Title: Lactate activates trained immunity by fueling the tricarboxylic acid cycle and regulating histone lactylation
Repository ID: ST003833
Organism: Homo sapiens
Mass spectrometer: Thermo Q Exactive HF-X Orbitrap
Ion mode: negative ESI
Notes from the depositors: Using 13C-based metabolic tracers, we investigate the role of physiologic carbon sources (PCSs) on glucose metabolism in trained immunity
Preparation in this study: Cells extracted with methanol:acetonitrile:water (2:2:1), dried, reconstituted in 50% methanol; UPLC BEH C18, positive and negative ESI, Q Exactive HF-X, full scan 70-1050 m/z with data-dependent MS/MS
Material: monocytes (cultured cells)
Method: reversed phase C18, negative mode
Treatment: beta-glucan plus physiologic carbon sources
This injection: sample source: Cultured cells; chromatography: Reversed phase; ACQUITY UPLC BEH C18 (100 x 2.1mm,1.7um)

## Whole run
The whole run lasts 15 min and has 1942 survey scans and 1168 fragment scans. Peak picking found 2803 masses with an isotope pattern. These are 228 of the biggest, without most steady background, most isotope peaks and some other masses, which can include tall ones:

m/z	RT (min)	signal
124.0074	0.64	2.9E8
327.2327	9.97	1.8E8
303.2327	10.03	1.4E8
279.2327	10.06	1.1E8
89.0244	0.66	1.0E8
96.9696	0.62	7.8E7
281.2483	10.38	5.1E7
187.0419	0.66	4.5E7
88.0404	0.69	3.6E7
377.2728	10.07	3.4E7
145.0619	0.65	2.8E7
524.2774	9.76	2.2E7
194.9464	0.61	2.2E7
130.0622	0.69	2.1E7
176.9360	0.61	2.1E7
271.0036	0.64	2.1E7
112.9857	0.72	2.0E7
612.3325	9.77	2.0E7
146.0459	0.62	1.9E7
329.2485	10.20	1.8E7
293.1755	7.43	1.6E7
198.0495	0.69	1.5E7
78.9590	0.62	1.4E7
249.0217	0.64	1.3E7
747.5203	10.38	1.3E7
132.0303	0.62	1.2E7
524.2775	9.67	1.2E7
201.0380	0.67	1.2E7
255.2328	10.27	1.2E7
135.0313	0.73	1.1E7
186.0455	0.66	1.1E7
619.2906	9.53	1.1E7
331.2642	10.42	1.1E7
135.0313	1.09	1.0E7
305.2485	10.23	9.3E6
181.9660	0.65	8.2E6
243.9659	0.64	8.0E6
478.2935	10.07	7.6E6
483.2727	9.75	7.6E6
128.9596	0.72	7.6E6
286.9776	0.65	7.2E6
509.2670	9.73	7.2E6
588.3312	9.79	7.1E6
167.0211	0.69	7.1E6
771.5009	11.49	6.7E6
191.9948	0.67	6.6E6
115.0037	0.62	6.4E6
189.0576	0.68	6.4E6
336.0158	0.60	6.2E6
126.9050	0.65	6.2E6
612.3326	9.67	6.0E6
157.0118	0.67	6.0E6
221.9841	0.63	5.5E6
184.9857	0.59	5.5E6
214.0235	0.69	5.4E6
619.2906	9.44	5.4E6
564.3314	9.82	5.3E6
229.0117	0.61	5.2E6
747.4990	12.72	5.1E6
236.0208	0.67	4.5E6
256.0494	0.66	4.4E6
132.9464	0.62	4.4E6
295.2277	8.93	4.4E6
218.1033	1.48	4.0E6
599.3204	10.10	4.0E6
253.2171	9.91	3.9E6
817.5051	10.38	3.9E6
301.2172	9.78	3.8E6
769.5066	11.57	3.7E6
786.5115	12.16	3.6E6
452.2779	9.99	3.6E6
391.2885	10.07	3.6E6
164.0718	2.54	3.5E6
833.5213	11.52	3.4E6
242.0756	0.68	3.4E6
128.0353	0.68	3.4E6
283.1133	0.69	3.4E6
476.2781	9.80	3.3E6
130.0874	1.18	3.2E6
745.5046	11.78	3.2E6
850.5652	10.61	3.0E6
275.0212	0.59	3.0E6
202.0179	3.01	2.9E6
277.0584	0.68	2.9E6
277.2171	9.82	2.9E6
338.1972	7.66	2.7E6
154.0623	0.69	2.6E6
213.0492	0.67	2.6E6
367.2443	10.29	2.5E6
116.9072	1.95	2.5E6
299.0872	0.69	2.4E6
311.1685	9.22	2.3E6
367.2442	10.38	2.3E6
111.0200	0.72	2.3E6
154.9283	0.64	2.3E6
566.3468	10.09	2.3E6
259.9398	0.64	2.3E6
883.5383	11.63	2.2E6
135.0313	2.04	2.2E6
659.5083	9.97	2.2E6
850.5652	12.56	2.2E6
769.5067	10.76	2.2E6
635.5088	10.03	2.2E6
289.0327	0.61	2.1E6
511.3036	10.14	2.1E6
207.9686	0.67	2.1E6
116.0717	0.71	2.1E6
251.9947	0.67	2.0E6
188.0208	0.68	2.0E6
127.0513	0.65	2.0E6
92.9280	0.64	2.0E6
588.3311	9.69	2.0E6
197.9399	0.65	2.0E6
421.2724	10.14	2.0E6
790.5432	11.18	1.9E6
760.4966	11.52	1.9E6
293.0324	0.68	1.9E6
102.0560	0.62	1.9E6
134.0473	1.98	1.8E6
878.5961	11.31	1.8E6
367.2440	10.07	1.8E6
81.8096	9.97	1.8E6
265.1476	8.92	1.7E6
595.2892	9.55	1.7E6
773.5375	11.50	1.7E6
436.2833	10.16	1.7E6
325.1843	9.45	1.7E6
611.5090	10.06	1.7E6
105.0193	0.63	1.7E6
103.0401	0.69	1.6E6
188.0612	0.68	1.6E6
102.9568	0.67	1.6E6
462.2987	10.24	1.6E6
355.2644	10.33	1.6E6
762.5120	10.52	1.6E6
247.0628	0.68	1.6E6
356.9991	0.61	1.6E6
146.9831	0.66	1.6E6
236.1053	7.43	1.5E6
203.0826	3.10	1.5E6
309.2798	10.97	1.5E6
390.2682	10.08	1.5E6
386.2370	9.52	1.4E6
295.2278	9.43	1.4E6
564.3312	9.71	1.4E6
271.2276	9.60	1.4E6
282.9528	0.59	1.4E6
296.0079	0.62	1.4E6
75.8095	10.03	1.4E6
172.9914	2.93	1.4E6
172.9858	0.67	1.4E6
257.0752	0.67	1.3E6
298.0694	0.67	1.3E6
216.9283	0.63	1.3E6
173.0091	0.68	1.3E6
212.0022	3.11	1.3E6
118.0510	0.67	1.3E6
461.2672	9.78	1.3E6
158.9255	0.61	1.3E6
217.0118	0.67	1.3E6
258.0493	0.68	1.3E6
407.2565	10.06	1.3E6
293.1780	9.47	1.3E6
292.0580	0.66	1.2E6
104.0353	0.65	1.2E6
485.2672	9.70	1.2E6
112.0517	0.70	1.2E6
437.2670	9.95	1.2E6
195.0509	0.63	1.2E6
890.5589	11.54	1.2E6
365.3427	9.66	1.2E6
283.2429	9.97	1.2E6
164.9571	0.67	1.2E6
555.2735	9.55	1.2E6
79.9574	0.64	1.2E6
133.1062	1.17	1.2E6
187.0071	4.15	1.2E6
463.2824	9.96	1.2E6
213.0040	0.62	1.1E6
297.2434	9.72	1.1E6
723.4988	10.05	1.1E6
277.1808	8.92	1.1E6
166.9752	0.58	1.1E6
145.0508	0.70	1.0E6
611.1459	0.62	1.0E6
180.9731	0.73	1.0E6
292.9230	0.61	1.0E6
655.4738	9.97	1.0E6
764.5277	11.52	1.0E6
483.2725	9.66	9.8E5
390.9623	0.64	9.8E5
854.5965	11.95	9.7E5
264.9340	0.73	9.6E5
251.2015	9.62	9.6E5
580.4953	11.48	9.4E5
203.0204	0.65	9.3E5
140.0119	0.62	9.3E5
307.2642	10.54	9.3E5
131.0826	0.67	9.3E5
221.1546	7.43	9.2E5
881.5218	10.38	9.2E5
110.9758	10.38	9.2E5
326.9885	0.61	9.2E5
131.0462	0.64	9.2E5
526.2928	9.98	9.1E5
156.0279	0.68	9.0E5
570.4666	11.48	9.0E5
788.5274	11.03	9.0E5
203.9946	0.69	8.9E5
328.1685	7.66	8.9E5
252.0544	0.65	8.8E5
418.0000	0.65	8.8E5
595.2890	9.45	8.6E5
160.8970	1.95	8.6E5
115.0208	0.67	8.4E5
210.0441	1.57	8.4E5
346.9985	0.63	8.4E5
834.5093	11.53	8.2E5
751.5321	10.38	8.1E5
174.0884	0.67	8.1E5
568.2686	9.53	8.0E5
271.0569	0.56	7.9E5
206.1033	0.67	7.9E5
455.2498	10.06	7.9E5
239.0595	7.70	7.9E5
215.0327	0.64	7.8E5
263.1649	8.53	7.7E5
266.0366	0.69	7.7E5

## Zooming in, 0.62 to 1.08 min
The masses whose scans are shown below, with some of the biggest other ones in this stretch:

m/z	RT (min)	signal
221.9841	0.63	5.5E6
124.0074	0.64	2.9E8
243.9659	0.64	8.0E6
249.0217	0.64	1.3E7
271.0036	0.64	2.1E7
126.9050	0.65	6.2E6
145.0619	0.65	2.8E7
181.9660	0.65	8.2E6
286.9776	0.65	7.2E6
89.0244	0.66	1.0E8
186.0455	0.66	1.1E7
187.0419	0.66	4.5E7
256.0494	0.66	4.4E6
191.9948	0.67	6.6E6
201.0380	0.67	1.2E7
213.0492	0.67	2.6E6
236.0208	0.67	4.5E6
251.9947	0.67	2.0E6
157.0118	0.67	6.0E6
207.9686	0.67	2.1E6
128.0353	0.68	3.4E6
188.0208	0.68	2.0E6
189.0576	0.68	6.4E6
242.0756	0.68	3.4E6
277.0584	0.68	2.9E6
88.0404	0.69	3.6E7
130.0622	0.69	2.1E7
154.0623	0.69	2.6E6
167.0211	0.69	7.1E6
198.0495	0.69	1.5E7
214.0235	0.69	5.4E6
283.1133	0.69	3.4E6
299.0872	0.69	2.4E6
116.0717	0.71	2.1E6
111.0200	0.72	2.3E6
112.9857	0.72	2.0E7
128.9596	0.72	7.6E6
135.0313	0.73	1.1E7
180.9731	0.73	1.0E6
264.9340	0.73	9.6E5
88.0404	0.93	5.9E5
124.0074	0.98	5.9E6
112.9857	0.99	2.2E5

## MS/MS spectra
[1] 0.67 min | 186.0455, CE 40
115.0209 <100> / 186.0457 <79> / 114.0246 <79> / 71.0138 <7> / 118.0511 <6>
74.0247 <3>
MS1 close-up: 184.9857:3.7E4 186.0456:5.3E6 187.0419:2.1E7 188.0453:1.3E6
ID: Formula: undetermined. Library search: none.

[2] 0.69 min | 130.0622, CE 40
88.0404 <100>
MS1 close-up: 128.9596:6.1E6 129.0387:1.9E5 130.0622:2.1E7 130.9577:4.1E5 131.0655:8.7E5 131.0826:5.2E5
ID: Likely formula C4H9N3O2 ([M-H]-, ion C4H8N3O2-). This scan alone may not settle the call.
Peak formulas, by exact mass:
m/z 88.0404 C3H6NO2-
Structure candidates for C4H9N3O2 [M-H]-, most likely first:
Creatine, CN(CC(=O)O)C(=N)N (25%)
2-carbamimidamidopropanoic acid, CC(NC(=N)N)C(=O)O (12%)
other (63%)

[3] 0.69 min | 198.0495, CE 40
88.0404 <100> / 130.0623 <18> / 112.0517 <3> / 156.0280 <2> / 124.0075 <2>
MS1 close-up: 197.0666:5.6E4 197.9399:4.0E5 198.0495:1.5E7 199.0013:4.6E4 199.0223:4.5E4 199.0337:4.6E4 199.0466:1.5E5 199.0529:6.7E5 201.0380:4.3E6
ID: Appears at about the same time as scan 2, and together they fit one molecule, C4H9N3O2, as [M-H]- there and [M-H+HCOONa]- here. So this ion is probably C5H9N3NaO4-.
Peak formulas, by exact mass:
m/z 88.0404 C3H6NO2-
m/z 130.0623 C4H8N3O2-

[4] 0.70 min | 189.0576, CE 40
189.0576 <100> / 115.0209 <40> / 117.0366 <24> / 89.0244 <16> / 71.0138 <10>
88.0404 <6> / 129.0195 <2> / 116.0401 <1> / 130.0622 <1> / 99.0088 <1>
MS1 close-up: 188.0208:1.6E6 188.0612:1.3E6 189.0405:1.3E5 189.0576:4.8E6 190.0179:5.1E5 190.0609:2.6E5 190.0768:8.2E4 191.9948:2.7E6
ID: Tentative formulas, best first: C8H13O3S-, score 0.33. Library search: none.

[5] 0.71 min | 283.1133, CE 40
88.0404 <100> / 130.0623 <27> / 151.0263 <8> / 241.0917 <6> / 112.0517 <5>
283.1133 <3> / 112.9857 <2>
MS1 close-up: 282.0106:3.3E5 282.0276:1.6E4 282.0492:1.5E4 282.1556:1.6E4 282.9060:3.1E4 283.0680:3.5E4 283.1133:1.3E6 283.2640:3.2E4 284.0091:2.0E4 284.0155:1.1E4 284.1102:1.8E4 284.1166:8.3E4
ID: Comes out with scan 2, and together they fit one molecule, C4H9N3O2, as [M-H]- there and [2M+Na-2H]- here. From this scan alone: Tentative formulas, best first: C9H19N2O8-, score 0.19. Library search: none.

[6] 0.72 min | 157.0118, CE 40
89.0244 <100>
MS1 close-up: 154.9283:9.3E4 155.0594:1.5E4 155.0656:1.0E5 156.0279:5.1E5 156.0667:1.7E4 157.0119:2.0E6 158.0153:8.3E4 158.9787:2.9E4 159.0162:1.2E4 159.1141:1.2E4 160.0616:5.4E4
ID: Ion formula probably C5H2N4NaO-. This ion alone may not settle the call. Much of the strong signal is not assigned to this ion.

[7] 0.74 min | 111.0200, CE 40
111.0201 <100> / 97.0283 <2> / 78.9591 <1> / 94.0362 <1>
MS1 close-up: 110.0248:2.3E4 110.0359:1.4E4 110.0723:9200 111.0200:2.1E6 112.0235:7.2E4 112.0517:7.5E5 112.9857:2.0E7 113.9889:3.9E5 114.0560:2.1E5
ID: Ion formula probably C4H3N2O2-.

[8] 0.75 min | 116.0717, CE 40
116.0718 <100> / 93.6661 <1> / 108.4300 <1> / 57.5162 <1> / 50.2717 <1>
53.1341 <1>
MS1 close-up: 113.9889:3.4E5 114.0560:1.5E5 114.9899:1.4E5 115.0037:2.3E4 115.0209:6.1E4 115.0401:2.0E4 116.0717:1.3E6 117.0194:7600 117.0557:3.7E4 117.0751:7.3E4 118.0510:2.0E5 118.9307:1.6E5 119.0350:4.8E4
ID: Ion formula probably C5H10NO2-. This scan alone may not settle the call.

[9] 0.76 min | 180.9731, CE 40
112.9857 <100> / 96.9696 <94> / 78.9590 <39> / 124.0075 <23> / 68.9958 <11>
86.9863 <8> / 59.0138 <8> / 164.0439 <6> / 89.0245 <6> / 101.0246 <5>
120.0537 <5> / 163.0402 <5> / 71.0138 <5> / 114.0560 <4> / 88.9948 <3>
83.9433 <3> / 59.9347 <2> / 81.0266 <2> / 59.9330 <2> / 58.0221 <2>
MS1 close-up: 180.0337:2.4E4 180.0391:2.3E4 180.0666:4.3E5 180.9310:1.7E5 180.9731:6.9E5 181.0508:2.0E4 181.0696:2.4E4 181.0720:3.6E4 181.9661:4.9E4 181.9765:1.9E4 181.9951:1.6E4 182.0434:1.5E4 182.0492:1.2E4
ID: The ion is C3HF3NaO4-. This ion alone may not settle the call. Much of the strong signal is not assigned to this ion.

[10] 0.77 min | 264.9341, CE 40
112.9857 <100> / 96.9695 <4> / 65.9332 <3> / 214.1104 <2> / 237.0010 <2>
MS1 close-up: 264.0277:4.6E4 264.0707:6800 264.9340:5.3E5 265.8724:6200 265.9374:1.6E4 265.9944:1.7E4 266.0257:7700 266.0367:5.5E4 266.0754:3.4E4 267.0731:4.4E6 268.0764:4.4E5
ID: Reads as inorganic or metal-containing ion.

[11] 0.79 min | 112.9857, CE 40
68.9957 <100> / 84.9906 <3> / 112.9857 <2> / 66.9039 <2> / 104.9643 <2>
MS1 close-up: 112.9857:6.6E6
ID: Likely Trifluoroacetic acid, O=C(O)C(F)(F)F (C2HF3O2, [M-H]-). This scan alone may not settle the call.
Peak formulas, by exact mass:
m/z 68.9957 CF3-
m/z 112.9857 C2F3O2- precursor
Structure candidates for C2HF3O2 [M-H]-, most likely first:
Trifluoroacetic acid, O=C(O)C(F)(F)F (77%)
other (23%)

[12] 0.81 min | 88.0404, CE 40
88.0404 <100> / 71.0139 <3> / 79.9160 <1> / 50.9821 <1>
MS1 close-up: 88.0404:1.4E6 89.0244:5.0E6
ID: Elutes with scan 2, which has this ion among its fragments, so it may be a piece broken off in the ion source. Going by this scan only: Likely formula C3H7NO2 ([M-H]-, ion C3H6NO2-).
Peak formulas, by exact mass:
m/z 71.0139 C3H3O2-
m/z 88.0404 C3H6NO2- precursor

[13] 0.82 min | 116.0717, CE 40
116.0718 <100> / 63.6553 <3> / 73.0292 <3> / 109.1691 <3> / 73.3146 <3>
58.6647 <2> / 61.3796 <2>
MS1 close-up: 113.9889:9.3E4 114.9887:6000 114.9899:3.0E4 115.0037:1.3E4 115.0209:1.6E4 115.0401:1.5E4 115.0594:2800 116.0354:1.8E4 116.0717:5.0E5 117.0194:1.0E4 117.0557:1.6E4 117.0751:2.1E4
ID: Ion formula probably C5H10NO2-. This scan alone may not settle the call.

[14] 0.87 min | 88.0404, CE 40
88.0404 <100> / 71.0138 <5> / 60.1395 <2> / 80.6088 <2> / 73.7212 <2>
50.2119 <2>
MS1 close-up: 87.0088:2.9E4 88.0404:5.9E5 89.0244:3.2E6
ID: The ion is C3H6NO2-. This scan alone may not settle the call.

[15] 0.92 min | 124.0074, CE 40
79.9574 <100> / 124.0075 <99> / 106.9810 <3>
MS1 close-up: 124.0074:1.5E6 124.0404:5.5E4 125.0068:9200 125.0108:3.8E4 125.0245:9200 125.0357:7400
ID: Reads as inorganic or metal-containing ion.

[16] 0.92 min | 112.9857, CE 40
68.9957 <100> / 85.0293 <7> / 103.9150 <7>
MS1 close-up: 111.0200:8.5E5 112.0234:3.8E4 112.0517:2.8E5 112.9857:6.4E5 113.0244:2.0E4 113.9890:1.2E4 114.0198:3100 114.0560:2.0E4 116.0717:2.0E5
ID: Tentatively Trifluoroacetic acid, O=C(O)C(F)(F)F (C2HF3O2, [M-H]-).
Peak formulas, by exact mass:
m/z 68.9957 CF3-
Structure candidates for C2HF3O2 [M-H]-, most likely first:
Trifluoroacetic acid, O=C(O)C(F)(F)F (56%)
2,2-difluoro-2-hydroxyacetyl fluoride, O=C(F)C(O)(F)F (9%)
3,3,4-trifluorodioxetane, FC1OOC1(F)F (4%)
other (31%)

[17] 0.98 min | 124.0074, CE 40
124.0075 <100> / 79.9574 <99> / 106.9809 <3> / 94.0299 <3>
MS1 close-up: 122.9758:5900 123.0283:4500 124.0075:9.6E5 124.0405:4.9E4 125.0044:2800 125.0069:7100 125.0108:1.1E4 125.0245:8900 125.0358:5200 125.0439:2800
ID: Reads as inorganic or metal-containing ion.

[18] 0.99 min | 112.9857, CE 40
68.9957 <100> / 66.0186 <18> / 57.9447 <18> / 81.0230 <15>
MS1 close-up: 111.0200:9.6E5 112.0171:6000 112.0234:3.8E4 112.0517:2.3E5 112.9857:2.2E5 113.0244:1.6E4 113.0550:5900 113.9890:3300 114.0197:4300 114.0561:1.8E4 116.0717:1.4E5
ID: Tentatively Trifluoroacetic acid, O=C(O)C(F)(F)F (C2HF3O2, [M-H]-). Class: Carboxylic acids and derivatives.
Peak formulas, by exact mass:
m/z 68.9957 CF3-
Structure candidates for C2HF3O2 [M-H]-, most likely first:
Trifluoroacetic acid, O=C(O)C(F)(F)F (56%)
2,2-difluoro-2-hydroxyacetyl fluoride, O=C(F)C(O)(F)F (9%)
3,3,4-trifluorodioxetane, FC1OOC1(F)F (4%)
other (31%)

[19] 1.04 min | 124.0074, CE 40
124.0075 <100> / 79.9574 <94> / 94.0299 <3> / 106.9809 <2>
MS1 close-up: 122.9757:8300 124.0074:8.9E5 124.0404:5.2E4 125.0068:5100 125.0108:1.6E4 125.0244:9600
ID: Reads as inorganic or metal-containing ion.

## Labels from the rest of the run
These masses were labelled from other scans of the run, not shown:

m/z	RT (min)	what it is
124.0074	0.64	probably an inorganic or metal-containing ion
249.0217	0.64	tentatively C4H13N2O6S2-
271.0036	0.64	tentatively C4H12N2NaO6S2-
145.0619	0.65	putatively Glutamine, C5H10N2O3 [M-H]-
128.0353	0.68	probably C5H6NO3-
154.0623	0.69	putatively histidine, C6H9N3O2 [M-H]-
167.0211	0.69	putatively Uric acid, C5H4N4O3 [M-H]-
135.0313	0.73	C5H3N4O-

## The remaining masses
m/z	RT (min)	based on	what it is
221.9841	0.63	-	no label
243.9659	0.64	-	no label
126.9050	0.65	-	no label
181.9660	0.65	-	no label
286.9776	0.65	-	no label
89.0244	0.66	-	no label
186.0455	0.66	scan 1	no label
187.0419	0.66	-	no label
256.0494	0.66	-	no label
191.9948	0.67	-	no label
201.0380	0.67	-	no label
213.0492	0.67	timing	probably [M-H+HCOONa]- of the molecule that gives 145.0619 (putatively Glutamine)
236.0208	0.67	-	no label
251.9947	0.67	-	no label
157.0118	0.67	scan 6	tentatively C5H2N4NaO- (the spectrum may be mixed)
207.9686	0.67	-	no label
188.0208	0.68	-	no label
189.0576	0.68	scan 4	no label
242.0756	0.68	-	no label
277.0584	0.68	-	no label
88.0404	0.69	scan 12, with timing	C3H6NO2-, probably an in-source fragment of the molecule that gives 130.0622 (C4H9N3O2)
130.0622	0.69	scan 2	probably C4H9N3O2 [M-H]-
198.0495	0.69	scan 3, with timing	probably [M-H+HCOONa]- of the molecule that gives 130.0622 (C4H9N3O2)
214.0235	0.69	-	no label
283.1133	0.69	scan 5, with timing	probably [2M+Na-2H]- of the molecule that gives 130.0622 (C4H9N3O2)
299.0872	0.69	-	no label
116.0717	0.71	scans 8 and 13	tentatively C5H10NO2-
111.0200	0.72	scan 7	tentatively C4H3N2O2-
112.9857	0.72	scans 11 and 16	likely Trifluoroacetic acid, C2HF3O2 [M-H]-, usually a lab contaminant
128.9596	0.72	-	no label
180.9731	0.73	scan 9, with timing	probably [M-H+HCOONa]- of the molecule that gives 112.9857 (likely Trifluoroacetic acid), usually a lab contaminant
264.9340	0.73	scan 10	probably an inorganic or metal-containing ion
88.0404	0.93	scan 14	probably C3H6NO2-
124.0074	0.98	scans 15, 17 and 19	probably an inorganic or metal-containing ion
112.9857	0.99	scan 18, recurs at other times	tentatively Trifluoroacetic acid, C2HF3O2 [M-H]-, usually a lab contaminant (perhaps background, or a peak's tail)

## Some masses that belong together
- At 0.65 min, 2 masses probably come from one molecule, putatively Glutamine (C5H10N2O3): 145.0619 [M-H]- and 213.0492 [M-H+HCOONa]-.
- At 0.69 min, 4 masses probably come from one molecule, C4H9N3O2: 130.0622 [M-H]-, 198.0495 [M-H+HCOONa]-, 283.1133 [2M+Na-2H]- and 88.0404 fragment.
- At 0.72 min, 2 masses probably come from one molecule, likely Trifluoroacetic acid (C2HF3O2), usually a lab contaminant: 112.9857 [M-H]- and 180.9731 [M-H+HCOONa]-.